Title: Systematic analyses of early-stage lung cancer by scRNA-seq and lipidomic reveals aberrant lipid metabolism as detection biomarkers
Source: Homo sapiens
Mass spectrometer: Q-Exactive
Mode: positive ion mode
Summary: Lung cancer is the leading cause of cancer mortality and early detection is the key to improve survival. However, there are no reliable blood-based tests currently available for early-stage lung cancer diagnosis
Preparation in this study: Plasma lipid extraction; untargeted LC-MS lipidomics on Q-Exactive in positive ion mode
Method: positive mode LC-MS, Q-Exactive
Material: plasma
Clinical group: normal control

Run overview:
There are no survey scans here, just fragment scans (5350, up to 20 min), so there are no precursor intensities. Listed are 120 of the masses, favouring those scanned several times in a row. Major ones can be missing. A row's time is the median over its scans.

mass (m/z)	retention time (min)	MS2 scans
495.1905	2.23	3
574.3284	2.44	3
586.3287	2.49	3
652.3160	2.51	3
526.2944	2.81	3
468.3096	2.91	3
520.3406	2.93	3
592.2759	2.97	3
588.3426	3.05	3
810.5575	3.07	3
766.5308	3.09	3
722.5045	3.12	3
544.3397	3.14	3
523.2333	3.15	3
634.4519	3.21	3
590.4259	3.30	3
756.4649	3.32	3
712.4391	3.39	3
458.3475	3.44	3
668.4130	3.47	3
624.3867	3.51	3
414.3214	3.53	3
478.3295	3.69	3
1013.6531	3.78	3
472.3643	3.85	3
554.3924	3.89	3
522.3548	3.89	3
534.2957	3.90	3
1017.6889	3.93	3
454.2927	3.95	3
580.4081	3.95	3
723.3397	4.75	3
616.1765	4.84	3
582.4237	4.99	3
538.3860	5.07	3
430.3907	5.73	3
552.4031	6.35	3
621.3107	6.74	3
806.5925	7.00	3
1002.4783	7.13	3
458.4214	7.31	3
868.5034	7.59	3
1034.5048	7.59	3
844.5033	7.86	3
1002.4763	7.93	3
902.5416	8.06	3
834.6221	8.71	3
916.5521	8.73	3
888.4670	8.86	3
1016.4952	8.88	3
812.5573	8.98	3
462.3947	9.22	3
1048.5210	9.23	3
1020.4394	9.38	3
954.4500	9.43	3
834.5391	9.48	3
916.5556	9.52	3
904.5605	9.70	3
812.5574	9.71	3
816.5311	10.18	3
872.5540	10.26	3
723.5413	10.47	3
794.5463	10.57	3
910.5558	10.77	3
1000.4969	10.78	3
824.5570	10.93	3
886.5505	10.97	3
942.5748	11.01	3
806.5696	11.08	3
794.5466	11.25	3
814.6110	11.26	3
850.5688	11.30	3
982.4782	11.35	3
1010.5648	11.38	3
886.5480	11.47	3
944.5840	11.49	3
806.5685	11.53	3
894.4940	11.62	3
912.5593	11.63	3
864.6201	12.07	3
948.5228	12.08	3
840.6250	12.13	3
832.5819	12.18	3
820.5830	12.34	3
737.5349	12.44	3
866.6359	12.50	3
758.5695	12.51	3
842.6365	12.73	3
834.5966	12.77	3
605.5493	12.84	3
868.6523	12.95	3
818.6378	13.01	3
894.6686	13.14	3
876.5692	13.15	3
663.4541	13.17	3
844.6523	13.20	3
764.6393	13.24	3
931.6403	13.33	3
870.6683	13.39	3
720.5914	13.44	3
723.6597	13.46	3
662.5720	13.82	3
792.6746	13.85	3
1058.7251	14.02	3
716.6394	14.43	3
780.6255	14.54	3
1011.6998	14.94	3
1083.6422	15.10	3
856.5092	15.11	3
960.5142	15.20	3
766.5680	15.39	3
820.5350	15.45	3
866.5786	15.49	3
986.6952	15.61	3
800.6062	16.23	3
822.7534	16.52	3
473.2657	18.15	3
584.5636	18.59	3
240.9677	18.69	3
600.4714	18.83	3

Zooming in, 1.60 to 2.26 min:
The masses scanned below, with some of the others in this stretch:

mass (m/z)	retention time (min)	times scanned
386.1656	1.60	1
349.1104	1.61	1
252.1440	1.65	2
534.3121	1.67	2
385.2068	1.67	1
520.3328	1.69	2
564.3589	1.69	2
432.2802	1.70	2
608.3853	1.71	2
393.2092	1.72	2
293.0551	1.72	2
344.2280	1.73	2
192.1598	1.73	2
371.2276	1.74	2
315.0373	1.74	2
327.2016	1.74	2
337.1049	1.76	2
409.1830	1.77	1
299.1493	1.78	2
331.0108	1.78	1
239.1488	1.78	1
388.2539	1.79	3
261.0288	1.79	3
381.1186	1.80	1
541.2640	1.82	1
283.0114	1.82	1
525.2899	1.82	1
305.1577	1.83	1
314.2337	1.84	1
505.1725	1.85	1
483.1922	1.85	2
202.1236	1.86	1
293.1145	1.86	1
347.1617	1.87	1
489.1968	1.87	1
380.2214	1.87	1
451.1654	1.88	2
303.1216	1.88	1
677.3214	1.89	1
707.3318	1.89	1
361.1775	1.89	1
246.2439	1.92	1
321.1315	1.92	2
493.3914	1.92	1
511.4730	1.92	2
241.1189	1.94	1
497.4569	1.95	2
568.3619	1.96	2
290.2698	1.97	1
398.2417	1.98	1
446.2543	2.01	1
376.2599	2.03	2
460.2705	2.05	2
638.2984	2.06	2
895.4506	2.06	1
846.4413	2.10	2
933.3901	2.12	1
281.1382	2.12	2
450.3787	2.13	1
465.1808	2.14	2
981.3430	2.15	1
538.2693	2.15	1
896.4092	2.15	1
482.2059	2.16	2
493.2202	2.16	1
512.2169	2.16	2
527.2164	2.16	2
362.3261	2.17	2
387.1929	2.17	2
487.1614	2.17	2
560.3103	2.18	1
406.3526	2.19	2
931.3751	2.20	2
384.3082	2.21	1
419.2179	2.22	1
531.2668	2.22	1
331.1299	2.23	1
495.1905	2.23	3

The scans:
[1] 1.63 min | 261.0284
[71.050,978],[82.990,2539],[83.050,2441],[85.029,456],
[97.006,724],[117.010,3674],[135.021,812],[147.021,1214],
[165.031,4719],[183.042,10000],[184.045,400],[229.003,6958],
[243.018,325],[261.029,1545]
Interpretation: Probably not a sample metabolite as such: calcium adduct ion, CaC8H13O7+. Estimated probability 0.67.

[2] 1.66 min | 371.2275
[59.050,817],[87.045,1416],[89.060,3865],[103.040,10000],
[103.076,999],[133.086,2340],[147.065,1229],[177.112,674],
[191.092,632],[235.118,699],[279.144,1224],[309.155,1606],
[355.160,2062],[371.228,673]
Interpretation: [M+H]+ of C16H34O9, probably Octaethylene glycol, OCCOCCOCCOCCOCCOCCOCCOCCO. Estimated probability 0.85. Class: Organooxygen compounds.
Peak formulas, by exact mass: 59.050: C3H7O+; 87.045: C4H7O2+; 89.060: C4H9O2+; 103.040: C4H7O3+; 103.076: C5H11O2+; 133.086: C6H13O3+; 147.065: C6H11O4+; 177.112: C8H17O4+; 191.092: C8H15O5+; 309.155: C13H25O8+; 371.228: precursor
Possible structures for C16H34O9 [M+H]+ (probability): Octaethylene glycol, OCCOCCOCCOCCOCCOCCOCCOCCO (85%); other (15%)

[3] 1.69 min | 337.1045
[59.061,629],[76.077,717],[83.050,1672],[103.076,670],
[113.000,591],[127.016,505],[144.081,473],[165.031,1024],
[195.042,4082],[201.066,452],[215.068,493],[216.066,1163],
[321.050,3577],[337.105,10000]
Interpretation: Likely formula C15H22O6 ([M+K]+, ion C15H22KO6+). This ion alone may not settle the call. Estimated probability 0.88.
Peak formulas, by exact mass: 83.050: C5H7O+; 103.076: C5H11O2+; 113.000: C3H6KO2+; 127.016: C4H8KO2+; 165.031: C7H10KO2+; 195.042: C8H12KO3+; 215.068: C8H16KO4+; 337.105: precursor

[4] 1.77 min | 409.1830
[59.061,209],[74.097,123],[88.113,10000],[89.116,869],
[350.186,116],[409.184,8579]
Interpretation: Appears at about the same time as scan 2, and together they fit one molecule, C16H34O9, as [M+H]+ there and [M+K]+ here. That would make the ion C16H34KO9+.

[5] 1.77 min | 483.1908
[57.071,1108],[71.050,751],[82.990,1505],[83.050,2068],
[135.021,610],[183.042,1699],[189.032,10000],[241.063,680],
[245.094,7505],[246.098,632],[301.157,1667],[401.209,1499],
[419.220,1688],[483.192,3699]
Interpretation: Reads as metal adduct ion. Estimated probability 0.58.

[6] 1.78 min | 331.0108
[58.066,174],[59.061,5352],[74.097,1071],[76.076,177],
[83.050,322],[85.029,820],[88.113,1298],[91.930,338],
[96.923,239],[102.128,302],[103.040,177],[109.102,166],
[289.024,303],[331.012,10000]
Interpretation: The ion is C7H18KO8P2+. This ion alone may not settle the call.

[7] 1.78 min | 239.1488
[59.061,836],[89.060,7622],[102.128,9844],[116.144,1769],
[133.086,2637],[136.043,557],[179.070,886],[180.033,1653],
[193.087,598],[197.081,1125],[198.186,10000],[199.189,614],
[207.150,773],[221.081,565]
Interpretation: Best ion formula, uncertain: C10H23O6+. Some main peaks are unassigned, so the spectrum may be mixed.

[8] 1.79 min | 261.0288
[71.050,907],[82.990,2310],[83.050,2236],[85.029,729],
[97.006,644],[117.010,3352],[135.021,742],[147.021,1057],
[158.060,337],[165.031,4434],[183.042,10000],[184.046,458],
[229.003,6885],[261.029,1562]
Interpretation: Probably not a sample metabolite as such: calcium adduct ion, CaC8H13O7+. Estimated probability 0.67.

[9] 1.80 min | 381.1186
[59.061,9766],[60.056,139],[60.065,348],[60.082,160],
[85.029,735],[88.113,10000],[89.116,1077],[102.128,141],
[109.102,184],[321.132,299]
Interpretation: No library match. Formula: undetermined. Low-mass fragments fit 88.113 C5H14N+, 85.029 C4H5O2+, 59.061 C2H7N2+.

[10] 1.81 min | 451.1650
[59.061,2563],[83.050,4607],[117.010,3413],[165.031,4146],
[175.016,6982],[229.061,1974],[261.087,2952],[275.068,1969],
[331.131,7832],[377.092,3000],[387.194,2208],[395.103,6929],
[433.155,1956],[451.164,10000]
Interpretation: Best ion formula, uncertain: C19H33O8P2+. Estimated probability 0.61.
Peak formulas, by exact mass: 83.050: C5H7O+; 165.031: C5H10O4P+; 175.016: C6H8O4P+; 377.092: C15H23O7P2+ (C4H10O lost); 395.103: C15H25O8P2+ (C4H8 lost); 433.155: C19H31O7P2+ (H2O lost); 451.164: precursor

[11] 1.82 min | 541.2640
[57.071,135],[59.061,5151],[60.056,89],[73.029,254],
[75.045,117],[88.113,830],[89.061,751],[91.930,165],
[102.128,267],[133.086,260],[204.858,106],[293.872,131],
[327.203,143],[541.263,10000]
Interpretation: Best ion formula, uncertain: C22H46KO12+. This ion alone may not settle the call.

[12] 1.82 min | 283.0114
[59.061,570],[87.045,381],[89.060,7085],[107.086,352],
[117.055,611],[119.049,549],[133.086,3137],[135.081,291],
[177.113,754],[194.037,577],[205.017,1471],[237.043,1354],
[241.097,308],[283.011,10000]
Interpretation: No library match. Formula: undetermined. Low-mass fragments fit 117.055 C5H9O3+, 89.060 C4H9O2+, 87.045 C4H7O2+, 59.061 C2H7N2+.

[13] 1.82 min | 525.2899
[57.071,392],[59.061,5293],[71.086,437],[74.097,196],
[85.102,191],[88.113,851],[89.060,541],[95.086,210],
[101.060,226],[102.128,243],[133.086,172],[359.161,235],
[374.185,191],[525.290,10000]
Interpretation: Best ion formula, uncertain: C22H46NaO12+. This ion alone may not settle the call.

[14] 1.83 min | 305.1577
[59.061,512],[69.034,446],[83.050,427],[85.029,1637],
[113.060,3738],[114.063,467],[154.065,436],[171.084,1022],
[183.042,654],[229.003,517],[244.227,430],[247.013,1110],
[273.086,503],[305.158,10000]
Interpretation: [M+Na]+ of C12H26O7; best candidate, uncertain: Hexaethylene glycol, OCCOCCOCCOCCOCCOCCO. This ion alone may not settle the call. Estimated probability 0.59.
Peak formulas, by exact mass: 69.034: C4H5O+; 83.050: C5H7O+; 85.029: C4H5O2+; 113.060: C6H9O2+; 305.158: precursor

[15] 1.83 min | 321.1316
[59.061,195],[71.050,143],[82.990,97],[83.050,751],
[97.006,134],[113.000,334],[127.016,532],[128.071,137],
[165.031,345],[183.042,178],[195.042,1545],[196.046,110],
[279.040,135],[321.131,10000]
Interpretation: Likely formula C15H22O6 ([M+Na]+, ion C15H22NaO6+). This ion alone may not settle the call. Estimated probability 0.71.
Peak formulas, by exact mass: 71.050: C4H7O+; 83.050: C5H7O+; 127.016: C7H4NaO+; 321.131: precursor

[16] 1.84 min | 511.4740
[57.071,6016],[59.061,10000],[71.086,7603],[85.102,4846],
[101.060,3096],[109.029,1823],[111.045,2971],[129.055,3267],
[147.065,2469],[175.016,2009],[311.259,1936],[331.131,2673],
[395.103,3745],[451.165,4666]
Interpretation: Best ion formula, uncertain: C32H63O4+. Estimated probability 0.72.
Peak formulas, by exact mass: 57.071: C4H9+; 71.086: C5H11+; 85.102: C6H13+; 101.060: C5H9O2+; 109.029: C6H5O2+; 111.045: C6H7O2+; 129.055: C6H9O3+; 147.065: C6H11O4+; 311.259: C19H35O3+

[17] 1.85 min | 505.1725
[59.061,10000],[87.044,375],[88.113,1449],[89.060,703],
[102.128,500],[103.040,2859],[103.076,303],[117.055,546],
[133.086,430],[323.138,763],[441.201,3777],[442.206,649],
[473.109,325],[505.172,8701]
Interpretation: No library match. Formula: undetermined. Low-mass fragments fit 117.055 C5H9O3+, 103.040 C4H7O3+, 102.128 C6H16N+, 89.060 C4H9O2+, 88.113 C5H14N+, 59.061 C2H7N2+.

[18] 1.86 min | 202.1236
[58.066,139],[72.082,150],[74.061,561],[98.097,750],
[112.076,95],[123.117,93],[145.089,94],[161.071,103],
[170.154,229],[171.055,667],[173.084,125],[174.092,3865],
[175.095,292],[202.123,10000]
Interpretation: Best ion formula, uncertain: C13H16NO+. Estimated probability 0.58.
Peak formulas, by exact mass: 74.061: C3H8NO+; 98.097: C6H12N+; 174.092: C11H12NO+ (C2H4 lost); 202.123: precursor
Possible structures for C13H15NO [M+H]+ (probability): 6-ethoxy-2,4-dimethylquinoline, CCOc1ccc2nc(C)cc(C)c2c1 (37%); other (63%)

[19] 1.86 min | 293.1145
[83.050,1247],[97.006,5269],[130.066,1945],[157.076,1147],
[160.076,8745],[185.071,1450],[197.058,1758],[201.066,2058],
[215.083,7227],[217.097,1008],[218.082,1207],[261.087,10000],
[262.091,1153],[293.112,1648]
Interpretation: Probably not a sample metabolite as such: calcium adduct ion, CaC11H22N2O3Na+. Estimated probability 0.67.

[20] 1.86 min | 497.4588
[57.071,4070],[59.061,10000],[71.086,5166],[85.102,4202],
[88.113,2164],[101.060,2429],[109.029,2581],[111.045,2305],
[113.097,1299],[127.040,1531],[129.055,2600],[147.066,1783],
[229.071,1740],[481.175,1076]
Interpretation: The ion is C31H61O4+. Estimated probability 0.93. Class: Fatty Acyls. A better scan would help confirm this.
Peak formulas, by exact mass: 57.071: C4H9+; 71.086: C5H11+; 85.102: C6H13+; 101.060: C5H9O2+; 109.029: C6H5O2+; 111.045: C6H7O2+; 113.097: C7H13O+; 127.040: C6H7O3+; 129.055: C6H9O3+; 147.066: C6H11O4+

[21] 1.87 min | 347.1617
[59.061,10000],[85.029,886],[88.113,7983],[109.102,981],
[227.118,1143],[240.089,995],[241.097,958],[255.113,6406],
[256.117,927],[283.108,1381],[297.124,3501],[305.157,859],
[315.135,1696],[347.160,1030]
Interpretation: Likely formula C18H22N2O5 ([M+H]+, ion C18H23N2O5+). A better scan would help confirm this. Estimated probability 0.89.
Peak formulas, by exact mass: 59.061: C2H7N2+; 85.029: C4H5O2+; 88.113: C5H14N+; 109.102: C8H13+; 227.118: C14H15N2O+; 240.089: C11H14NO5+; 241.097: C14H13N2O2+; 255.113: C15H15N2O2+ (C3H8O3 lost); 283.108: C16H15N2O3+; 297.124: C17H17N2O3+; 315.135: C17H19N2O4+ (CH4O lost); 347.160: precursor

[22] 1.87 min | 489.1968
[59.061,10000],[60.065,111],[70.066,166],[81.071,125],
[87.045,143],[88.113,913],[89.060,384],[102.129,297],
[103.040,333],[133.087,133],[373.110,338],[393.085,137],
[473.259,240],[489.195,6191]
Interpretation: Best ion formula, uncertain: C20H34NaO12+. This ion alone may not settle the call. Some main peaks are unassigned, so the spectrum may be mixed.

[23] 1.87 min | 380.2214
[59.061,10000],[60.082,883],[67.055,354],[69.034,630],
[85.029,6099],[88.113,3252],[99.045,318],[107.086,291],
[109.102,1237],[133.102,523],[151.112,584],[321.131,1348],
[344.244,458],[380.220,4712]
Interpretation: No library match. Formula: undetermined. Low-mass fragments fit 109.102 C8H13+, 88.113 C5H14N+, 85.029 C4H5O2+, 60.082 C3H10N+, 59.061 C2H7N2+.

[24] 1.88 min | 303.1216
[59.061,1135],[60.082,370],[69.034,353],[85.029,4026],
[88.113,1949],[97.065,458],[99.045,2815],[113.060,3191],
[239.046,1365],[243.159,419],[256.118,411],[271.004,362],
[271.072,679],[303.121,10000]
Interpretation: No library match. Formula: undetermined. Low-mass fragments fit 88.113 C5H14N+, 85.029 C4H5O2+, 60.082 C3H10N+, 59.061 C2H7N2+.

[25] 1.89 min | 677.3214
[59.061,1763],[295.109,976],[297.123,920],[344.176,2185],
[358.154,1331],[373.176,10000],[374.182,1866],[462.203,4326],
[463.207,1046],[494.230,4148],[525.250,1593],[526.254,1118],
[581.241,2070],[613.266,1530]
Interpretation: Best ion formula, uncertain: C36H45N4O9+. Estimated probability 0.74.
Peak formulas, by exact mass: 59.061: C2H7N2+; 295.109: C17H15N2O3+; 344.176: C22H22N3O+; 358.154: C16H24NO8+; 462.203: C26H28N3O5+; 494.230: C27H32N3O6+; 581.241: C33H33N4O6+; 613.266: C34H37N4O7+

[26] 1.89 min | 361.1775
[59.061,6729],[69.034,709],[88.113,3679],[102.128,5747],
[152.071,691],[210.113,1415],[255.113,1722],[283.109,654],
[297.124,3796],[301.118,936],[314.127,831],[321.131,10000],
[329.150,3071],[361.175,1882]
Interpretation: The ion is C22H26NaO3+. This ion alone may not settle the call. Some main peaks are unassigned, so the spectrum may be mixed.

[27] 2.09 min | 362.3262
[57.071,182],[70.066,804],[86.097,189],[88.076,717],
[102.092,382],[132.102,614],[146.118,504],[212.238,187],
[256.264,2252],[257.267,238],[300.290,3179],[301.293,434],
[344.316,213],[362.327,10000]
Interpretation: [M+H]+ of C20H43NO4; a weak lead is CCCCCCCCCCCCN(CCOCCO)CCOCCO or something close to it. Estimated probability 0.56. Class: Organonitrogen compounds.
Peak formulas, by exact mass: 57.071: C4H9+; 70.066: C4H8N+; 86.097: C5H12N+; 88.076: C4H10NO+; 102.092: C5H12NO+; 132.102: C6H14NO2+; 146.118: C7H16NO2+; 212.238: C14H30N+; 256.264: C16H34NO+; 300.290: C18H38NO2+ (C2H6O2 lost); 344.316: C20H42NO3+ (H2O lost); 362.327: precursor

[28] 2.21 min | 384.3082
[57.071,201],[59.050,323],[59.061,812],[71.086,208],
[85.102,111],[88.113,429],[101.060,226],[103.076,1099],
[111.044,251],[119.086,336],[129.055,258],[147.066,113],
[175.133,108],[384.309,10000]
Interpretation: Elutes with scan 27, and together they fit one molecule, C20H43NO4, as [M+H]+ there and [M+Na]+ here. That would make the ion C20H43NNaO4+.
Peak formulas, by exact mass: 57.071: C4H9+; 59.050: C3H7O+; 71.086: C5H11+; 85.102: C6H13+; 88.113: C5H14N+; 101.060: C5H9O2+; 103.076: C5H11O2+; 111.044: C6H7O2+; 119.086: C9H11+; 129.055: C6H9O3+; 147.066: C6H11O4+; 175.133: C9H19O3+; 384.309: precursor

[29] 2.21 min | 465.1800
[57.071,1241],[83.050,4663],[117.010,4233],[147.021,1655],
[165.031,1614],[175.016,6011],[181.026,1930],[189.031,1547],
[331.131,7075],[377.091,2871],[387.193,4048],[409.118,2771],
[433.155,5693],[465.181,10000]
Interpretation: Best ion formula, uncertain: C20H35O8P2+. This ion alone may not settle the call. Estimated probability 0.67.
Peak formulas, by exact mass: 57.071: C4H9+; 83.050: C5H7O+; 147.021: C5H8O3P+; 165.031: C5H10O4P+; 175.016: C6H8O4P+; 181.026: C5H10O5P+; 189.031: C7H10O4P+; 377.091: C15H23O7P2+ (C5H12O lost); 409.118: C16H27O8P2+ (C4H8 lost); 433.155: C19H31O7P2+ (CH4O lost); 465.181: precursor

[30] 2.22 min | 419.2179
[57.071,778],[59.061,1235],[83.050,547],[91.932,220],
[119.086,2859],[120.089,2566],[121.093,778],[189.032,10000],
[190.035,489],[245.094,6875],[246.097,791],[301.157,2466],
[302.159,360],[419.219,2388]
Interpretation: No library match. Formula candidates: C22H31N2O6+ 0.24. Low-mass fragments fit 119.086 C9H11+, 59.061 C2H7N2+, 57.071 C4H9+.

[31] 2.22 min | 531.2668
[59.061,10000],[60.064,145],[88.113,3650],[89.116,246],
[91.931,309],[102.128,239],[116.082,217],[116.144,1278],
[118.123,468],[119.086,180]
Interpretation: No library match. Formula: undetermined. Low-mass fragments fit 116.144 C7H18N+, 88.113 C5H14N+, 59.061 C2H7N2+.

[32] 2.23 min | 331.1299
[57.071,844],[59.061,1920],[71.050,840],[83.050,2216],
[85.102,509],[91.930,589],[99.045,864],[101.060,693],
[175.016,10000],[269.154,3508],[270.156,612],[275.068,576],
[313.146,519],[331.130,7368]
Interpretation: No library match. Formula: undetermined. Low-mass fragments fit 85.102 C6H13+, 59.061 C2H7N2+, 57.071 C4H9+.

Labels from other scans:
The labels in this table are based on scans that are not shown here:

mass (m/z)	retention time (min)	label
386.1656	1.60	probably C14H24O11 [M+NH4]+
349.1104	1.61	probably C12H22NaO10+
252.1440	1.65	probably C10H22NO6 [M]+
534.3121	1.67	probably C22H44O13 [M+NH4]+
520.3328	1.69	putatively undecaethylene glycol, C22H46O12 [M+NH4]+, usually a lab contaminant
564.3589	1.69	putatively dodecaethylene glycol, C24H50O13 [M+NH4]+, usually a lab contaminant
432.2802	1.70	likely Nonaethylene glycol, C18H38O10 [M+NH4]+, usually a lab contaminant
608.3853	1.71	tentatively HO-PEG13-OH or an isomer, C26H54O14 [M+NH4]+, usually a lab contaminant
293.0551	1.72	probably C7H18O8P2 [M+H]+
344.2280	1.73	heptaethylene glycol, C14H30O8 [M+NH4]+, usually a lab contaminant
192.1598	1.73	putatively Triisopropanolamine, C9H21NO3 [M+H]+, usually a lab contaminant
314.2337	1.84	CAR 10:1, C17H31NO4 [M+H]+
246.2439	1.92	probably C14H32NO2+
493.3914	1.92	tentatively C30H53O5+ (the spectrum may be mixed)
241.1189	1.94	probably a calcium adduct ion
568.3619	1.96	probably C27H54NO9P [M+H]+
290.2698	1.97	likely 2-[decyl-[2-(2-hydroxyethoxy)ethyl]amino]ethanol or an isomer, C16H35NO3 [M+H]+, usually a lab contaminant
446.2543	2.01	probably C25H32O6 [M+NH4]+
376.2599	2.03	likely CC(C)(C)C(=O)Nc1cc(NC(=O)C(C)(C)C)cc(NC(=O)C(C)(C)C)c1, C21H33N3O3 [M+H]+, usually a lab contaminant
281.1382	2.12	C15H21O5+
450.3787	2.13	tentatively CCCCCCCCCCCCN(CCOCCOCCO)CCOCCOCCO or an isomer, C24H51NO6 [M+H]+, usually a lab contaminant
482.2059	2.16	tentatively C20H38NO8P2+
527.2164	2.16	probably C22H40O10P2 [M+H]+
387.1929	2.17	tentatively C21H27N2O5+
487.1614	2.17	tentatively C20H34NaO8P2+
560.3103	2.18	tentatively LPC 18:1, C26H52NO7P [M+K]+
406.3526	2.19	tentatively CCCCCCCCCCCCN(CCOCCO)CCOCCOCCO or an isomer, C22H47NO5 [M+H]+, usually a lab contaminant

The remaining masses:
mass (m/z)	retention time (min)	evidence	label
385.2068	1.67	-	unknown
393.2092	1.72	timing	probably [M+Na]+ of the molecule that gives 371.2276 (likely Octaethylene glycol), usually a lab contaminant
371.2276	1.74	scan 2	likely Octaethylene glycol, C16H34O9 [M+H]+, usually a lab contaminant
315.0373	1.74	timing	probably [M+Na]+ of the molecule that gives 293.0551 (C7H18O8P2)
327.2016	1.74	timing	probably [M+H]+ of the molecule that gives 344.2280 (heptaethylene glycol), usually a lab contaminant
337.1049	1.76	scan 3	probably C15H22O6 [M+K]+
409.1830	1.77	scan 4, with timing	probably [M+K]+ of the molecule that gives 371.2276 (likely Octaethylene glycol), usually a lab contaminant
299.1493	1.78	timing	probably [M+H]+ of the molecule that gives 337.1049 (C15H22O6)
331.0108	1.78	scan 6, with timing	probably [M+K]+ of the molecule that gives 293.0551 (C7H18O8P2)
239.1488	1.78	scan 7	tentatively C10H23O6+ (the spectrum may be mixed)
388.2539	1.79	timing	probably [M+NH4]+ of the molecule that gives 371.2276 (likely Octaethylene glycol), usually a lab contaminant
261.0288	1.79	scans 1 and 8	probably a calcium adduct ion
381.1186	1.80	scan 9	unknown
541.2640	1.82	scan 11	tentatively C22H46KO12+
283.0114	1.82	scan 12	unknown
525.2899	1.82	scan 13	tentatively C22H46NaO12+
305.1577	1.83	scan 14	tentatively Hexaethylene glycol, C12H26O7 [M+Na]+, usually a lab contaminant
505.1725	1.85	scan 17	unknown
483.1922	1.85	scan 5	probably a metal adduct ion
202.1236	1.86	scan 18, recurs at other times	tentatively C13H16NO+ (perhaps background, or a peak's tail)
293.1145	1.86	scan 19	probably a calcium adduct ion
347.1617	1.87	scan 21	probably C18H22N2O5 [M+H]+
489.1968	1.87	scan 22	tentatively C20H34NaO12+ (the spectrum may be mixed)
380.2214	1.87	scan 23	unknown
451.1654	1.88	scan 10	tentatively C19H33O8P2+
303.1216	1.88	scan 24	unknown
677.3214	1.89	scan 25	tentatively C36H45N4O9+
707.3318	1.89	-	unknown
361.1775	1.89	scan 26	probably C22H26NaO3+ (the spectrum may be mixed)
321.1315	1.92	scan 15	probably C15H22O6 [M+Na]+
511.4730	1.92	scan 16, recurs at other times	tentatively C32H63O4+ (perhaps background, or a peak's tail)
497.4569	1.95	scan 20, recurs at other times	probably C31H61O4+ (perhaps background, or a peak's tail)
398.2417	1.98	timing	probably [M+Na]+ of the molecule that gives 376.2599 (C21H33N3O3), usually a lab contaminant
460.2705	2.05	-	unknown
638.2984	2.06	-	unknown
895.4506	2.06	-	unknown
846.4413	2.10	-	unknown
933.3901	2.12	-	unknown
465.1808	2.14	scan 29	tentatively C20H35O8P2+
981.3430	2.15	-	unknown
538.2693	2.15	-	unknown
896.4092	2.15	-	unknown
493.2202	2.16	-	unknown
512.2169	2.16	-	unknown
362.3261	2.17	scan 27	tentatively CCCCCCCCCCCCN(CCOCCO)CCOCCO or an isomer, C20H43NO4 [M+H]+, usually a lab contaminant
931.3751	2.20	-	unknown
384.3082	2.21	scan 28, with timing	probably [M+Na]+ of the molecule that gives 362.3261 (tentatively CCCCCCCCCCCCN(CCOCCO)CCOCCO or an isomer), usually a lab contaminant
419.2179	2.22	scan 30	unknown
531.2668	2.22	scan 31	unknown
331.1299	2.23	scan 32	unknown
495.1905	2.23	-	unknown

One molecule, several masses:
- At 1.72 min, 3 masses probably come from one molecule, C7H18O8P2: 293.0551 [M+H]+, 315.0373 [M+Na]+ and 331.0108 [M+K]+.
- At 1.73 min, 2 masses probably come from one molecule, heptaethylene glycol (C14H30O8), usually a lab contaminant: 344.2280 [M+NH4]+ and 327.2016 [M+H]+.
- At 1.74 min, 4 masses probably come from one molecule, likely Octaethylene glycol (C16H34O9), usually a lab contaminant: 371.2276 [M+H]+, 393.2092 [M+Na]+, 388.2539 [M+NH4]+ and 409.1830 [M+K]+.
- At 1.76 min, 2 masses probably come from one molecule, C15H22O6: 337.1049 [M+K]+ and 299.1493 [M+H]+.
- At 2.03 min, 2 masses probably come from one molecule, likely CC(C)(C)C(=O)Nc1cc(NC(=O)C(C)(C)C)cc(NC(=O)C(C)(C)C)c1 (C21H33N3O3), usually a lab contaminant: 376.2599 [M+H]+ and 398.2417 [M+Na]+.
- At 2.17 min, 2 masses probably come from one molecule, tentatively CCCCCCCCCCCCN(CCOCCO)CCOCCO or an isomer (C20H43NO4), usually a lab contaminant: 362.3261 [M+H]+ and 384.3082 [M+Na]+.